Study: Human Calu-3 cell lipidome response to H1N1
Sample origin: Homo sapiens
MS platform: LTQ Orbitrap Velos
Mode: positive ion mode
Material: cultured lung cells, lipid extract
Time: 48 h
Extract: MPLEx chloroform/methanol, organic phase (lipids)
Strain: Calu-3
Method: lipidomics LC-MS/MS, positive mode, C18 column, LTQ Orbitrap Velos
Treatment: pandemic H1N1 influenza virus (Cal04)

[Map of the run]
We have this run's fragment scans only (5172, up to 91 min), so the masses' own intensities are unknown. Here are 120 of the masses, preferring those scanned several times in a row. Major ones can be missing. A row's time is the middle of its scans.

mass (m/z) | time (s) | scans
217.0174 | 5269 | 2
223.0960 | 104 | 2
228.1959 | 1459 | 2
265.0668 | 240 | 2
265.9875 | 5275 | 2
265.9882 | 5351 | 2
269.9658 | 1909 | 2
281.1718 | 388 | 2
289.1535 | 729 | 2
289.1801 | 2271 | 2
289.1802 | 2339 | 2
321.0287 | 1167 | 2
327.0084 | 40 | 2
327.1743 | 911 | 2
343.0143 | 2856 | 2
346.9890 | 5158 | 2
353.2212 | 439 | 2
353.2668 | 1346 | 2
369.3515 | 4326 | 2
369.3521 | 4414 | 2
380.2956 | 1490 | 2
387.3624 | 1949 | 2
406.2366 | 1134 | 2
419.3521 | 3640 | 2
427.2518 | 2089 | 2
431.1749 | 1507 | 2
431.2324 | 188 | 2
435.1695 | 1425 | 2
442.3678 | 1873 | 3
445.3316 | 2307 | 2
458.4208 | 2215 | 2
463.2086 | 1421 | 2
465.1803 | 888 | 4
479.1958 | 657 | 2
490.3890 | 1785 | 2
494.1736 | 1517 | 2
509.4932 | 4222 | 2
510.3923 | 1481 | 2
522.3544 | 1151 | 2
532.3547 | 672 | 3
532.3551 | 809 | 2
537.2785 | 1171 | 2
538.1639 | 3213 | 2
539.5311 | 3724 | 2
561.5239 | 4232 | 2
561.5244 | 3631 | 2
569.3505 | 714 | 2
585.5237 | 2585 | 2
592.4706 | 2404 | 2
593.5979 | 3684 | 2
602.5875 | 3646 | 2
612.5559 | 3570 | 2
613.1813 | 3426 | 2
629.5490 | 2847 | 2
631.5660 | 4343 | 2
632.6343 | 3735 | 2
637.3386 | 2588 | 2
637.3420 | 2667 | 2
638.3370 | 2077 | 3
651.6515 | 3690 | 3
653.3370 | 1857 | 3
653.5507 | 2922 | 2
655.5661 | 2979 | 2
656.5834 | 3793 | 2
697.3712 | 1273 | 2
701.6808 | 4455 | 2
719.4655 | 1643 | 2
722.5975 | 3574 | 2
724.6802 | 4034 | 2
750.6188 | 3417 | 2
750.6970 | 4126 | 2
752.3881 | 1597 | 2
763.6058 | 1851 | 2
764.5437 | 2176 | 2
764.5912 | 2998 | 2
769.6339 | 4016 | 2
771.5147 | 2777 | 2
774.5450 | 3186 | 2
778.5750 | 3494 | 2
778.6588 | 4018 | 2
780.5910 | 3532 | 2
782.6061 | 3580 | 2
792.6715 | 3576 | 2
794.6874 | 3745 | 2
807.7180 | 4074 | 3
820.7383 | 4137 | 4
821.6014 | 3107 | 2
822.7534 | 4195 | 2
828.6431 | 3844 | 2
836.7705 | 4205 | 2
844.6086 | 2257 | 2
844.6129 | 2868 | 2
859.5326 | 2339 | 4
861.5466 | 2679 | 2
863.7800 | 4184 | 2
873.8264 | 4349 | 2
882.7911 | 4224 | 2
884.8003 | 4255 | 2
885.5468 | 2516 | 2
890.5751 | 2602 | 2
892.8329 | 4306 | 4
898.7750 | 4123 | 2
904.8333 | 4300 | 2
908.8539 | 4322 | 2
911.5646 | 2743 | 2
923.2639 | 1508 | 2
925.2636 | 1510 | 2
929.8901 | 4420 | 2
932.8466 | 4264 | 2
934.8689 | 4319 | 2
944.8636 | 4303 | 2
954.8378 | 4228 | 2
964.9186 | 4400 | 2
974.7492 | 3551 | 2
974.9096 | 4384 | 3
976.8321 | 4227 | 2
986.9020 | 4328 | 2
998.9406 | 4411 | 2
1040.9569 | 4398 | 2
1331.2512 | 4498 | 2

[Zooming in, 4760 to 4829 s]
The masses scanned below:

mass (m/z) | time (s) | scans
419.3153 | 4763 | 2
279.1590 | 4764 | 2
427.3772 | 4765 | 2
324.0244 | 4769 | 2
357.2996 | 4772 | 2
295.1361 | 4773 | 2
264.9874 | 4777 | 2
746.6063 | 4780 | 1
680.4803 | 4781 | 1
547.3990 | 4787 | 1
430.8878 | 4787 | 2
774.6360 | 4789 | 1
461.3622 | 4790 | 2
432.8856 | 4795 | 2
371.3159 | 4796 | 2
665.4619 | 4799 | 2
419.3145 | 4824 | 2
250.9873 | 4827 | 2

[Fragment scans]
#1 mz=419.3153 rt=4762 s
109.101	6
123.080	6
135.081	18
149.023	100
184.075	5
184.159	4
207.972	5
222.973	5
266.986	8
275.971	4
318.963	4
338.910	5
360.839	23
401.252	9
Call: Likely formula C26H42O4 ([M+H]+, ion C26H43O4+).

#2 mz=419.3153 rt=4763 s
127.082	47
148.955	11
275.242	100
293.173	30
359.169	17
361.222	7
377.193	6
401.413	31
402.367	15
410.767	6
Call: Best ion formula, uncertain: C26H43O4+. A better scan would help confirm this. Much of the strong signal is not assigned to this ion.

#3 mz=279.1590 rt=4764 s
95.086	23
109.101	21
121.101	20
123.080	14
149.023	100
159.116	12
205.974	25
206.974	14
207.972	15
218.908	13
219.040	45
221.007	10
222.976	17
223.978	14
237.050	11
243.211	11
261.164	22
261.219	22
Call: Likely formula C16H22O4 ([M+H]+, ion C16H23O4+).

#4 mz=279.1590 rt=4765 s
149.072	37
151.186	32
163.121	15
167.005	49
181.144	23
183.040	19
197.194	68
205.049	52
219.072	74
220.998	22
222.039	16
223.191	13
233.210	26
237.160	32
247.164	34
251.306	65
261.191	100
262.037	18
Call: Ion formula C16H23O4+; adduct and structure open. A better scan would help confirm this. Much of the strong signal is not assigned to this ion.

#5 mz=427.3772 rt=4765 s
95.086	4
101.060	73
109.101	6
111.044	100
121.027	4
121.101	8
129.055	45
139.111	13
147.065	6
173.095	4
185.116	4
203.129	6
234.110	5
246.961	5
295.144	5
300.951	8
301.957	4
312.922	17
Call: Likely formula C26H50O4 ([M+H]+, ion C26H51O4+). Likely class: Fatty Acyls.
Ranked candidates for C26H50O4 [M+H]+:
- 21% bis(8-methylnonyl) hexanedioate, CC(C)CCCCCCCOC(=O)CCCCC(=O)OCCCCCCCC(C)C
- 8% didecyl hexanedioate, CCCCCCCCCCOC(=O)CCCCC(=O)OCCCCCCCCCC
- 3% bis(5-methyl-2-propan-2-ylhexyl) hexanedioate, CC(C)CCC(COC(=O)CCCCC(=O)OCC(CCC(C)C)C(C)C)C(C)C
- 68% other

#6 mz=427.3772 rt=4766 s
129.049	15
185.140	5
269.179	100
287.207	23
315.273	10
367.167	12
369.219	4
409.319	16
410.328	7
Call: Ion formula C26H51O4+; adduct and structure open. A better scan would help confirm this. Much of the strong signal is not assigned to this ion.

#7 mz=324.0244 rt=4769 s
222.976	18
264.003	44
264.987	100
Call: Precursor loses C2H4O2 to 264.003. Ranked ion formulas (unconfirmed): C11H12NNaO7P+, score 0.18; C6H16NO10P2+, score 0.12. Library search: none.

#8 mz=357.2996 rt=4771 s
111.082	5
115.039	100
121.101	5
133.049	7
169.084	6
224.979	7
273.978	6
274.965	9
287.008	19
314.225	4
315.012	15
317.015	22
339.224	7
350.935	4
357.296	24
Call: Likely formula C21H40O4 ([M+H]+, ion C21H41O4+). Likely class: Fatty Acyls.
Ranked candidates for C21H40O4 [M+H]+:
- 13% 5-hexadecoxy-5-oxopentanoic acid, CCCCCCCCCCCCCCCCOC(=O)CCCC(=O)O
- 7% bis(2-ethylhexyl) pentanedioate, CCCCC(CC)COC(=O)CCCC(=O)OCC(CC)CCCC
- 80% other

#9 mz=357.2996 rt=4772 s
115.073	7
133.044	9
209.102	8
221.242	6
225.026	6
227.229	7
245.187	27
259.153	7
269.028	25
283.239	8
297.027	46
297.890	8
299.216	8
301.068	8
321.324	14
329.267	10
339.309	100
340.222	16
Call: Precursor loses C2H4 to 329.267. Best ion formula, uncertain: C21H41O4+.

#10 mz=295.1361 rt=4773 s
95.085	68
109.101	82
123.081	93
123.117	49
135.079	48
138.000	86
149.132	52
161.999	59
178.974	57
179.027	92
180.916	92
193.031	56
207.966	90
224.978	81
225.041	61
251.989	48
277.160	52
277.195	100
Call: Low-mass fragments fit 149.132 C11H17+, 123.117 C9H15+, 123.081 C8H11O+, 109.101 C8H13+, 95.085 C7H11+. No formula scored well. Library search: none.

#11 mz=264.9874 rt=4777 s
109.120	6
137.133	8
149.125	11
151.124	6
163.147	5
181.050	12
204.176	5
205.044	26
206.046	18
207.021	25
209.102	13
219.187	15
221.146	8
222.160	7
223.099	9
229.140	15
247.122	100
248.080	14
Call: No formula scored well. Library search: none.

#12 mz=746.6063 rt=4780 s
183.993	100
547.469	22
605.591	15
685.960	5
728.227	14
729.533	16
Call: Best ion formula, uncertain: C42H85NO7P+. Likely class: Glycerophospholipids.

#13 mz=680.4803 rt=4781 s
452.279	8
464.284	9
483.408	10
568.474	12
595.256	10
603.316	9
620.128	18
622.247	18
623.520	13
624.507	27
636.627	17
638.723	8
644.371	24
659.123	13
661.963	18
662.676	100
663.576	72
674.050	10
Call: Best ion formula, uncertain: C42H67NO4P+. Another ion of the same compound would help confirm this.

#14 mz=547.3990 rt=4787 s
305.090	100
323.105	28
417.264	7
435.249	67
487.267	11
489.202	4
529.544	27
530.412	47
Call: Ion formula C33H55O6+; adduct and structure open. A better scan would help confirm this. Much of the strong signal is not assigned to this ion.

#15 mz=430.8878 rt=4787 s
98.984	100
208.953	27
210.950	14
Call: Likely inorganic or metal-containing ion.

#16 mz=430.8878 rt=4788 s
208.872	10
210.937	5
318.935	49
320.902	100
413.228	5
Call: Likely inorganic or metal-containing ion. A better scan would help confirm this.

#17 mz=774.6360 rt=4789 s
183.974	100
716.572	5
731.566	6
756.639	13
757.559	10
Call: Best ion formula, uncertain: C44H89NO7P+. A better scan would help confirm this. Much of the strong signal is not assigned to this ion.

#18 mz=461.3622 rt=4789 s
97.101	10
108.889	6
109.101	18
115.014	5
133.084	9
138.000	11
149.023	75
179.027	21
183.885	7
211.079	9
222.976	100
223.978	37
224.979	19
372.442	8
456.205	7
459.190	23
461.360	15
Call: Low-mass fragments fit 109.101 C8H13+, 97.101 C7H13+. No formula scored well. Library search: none.

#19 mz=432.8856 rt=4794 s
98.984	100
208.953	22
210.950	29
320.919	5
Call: Likely inorganic or metal-containing ion.

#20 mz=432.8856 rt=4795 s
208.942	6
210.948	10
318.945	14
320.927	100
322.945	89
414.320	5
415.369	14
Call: Likely inorganic or metal-containing ion.

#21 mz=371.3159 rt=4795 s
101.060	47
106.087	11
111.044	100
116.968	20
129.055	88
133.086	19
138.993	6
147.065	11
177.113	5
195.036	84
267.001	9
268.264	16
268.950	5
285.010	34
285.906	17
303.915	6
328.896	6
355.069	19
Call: Tentatively Di(2-ethylhexyl) adipate, CCCCC(CC)COC(=O)CCCCC(=O)OCC(CC)CCCC (C22H42O4, [M+H]+). Likely class: Fatty Acyls.
Ranked candidates for C22H42O4 [M+H]+:
- 66% Di(2-ethylhexyl) adipate, CCCCC(CC)COC(=O)CCCCC(=O)OCC(CC)CCCC
- 8% Dioctyl adipate, CCCCCCCCOC(=O)CCCCC(=O)OCCCCCCCC
- 3% 6-hexadecoxy-6-oxohexanoic acid, CCCCCCCCCCCCCCCCOC(=O)CCCCC(=O)O
- 23% other

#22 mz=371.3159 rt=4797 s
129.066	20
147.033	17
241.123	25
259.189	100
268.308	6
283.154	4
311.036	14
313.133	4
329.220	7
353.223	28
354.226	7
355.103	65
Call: Best ion formula, uncertain: C22H43O4+. Much of the strong signal is not assigned to this ion.

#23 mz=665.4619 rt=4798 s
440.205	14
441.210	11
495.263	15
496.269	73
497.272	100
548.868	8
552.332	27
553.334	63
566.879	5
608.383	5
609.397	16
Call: Precursor loses C4H8 to 609.397. Ranked ion formulas (unconfirmed): C38H65O9+, score 0.57. The first would be C38H64O9 as [M+H]+. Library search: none.

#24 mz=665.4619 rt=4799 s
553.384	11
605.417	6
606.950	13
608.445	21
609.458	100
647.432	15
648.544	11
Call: Best ion formula, uncertain: C42H64O4P+. The selected precursor is its M+2 isotope peak.

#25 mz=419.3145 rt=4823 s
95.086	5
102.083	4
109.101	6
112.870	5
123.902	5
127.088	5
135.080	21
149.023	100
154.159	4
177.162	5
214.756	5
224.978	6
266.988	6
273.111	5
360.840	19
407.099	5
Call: Likely formula C26H42O4 ([M+H]+, ion C26H43O4+). A better scan would help confirm this.

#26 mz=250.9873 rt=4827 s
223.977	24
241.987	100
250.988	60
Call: Likely inorganic or metal-containing ion.

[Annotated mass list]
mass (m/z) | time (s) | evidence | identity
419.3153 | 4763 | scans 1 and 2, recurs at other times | probably C26H42O4 [M+H]+ (perhaps background, or a peak's tail)
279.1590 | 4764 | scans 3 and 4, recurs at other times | probably C16H22O4 [M+H]+ (perhaps background, or a peak's tail)
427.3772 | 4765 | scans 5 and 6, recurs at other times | probably C26H50O4 [M+H]+ (perhaps background, or a peak's tail)
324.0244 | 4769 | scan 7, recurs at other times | unknown (perhaps background, or a peak's tail)
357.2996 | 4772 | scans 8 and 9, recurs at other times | probably C21H40O4 [M+H]+ (perhaps background, or a peak's tail)
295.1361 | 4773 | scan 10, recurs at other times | unknown (perhaps background, or a peak's tail)
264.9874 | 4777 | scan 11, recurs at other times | unknown (perhaps background, or a peak's tail)
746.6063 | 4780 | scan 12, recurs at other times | tentatively C42H85NO7P+ (perhaps background, or a peak's tail)
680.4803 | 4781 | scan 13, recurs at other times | tentatively C42H67NO4P+ (perhaps background, or a peak's tail)
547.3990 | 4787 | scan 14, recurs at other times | probably C33H55O6+ (the spectrum may be mixed) (perhaps background, or a peak's tail)
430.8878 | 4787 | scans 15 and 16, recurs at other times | probably an inorganic or metal-containing ion (perhaps background, or a peak's tail)
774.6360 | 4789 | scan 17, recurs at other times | tentatively C44H89NO7P+ (the spectrum may be mixed) (perhaps background, or a peak's tail)
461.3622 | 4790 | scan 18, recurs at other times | unknown (perhaps background, or a peak's tail)
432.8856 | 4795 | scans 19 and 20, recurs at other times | probably an inorganic or metal-containing ion (perhaps background, or a peak's tail)
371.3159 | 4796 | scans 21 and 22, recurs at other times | tentatively Di(2-ethylhexyl) adipate, C22H42O4 [M+H]+, usually a lab contaminant (perhaps background, or a peak's tail)
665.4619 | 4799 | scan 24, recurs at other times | perhaps an isotope peak of C42H64O4P+ (perhaps background, or a peak's tail)
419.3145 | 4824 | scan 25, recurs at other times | probably C26H42O4 [M+H]+ (perhaps background, or a peak's tail)
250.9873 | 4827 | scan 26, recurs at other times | probably an inorganic or metal-containing ion (perhaps background, or a peak's tail)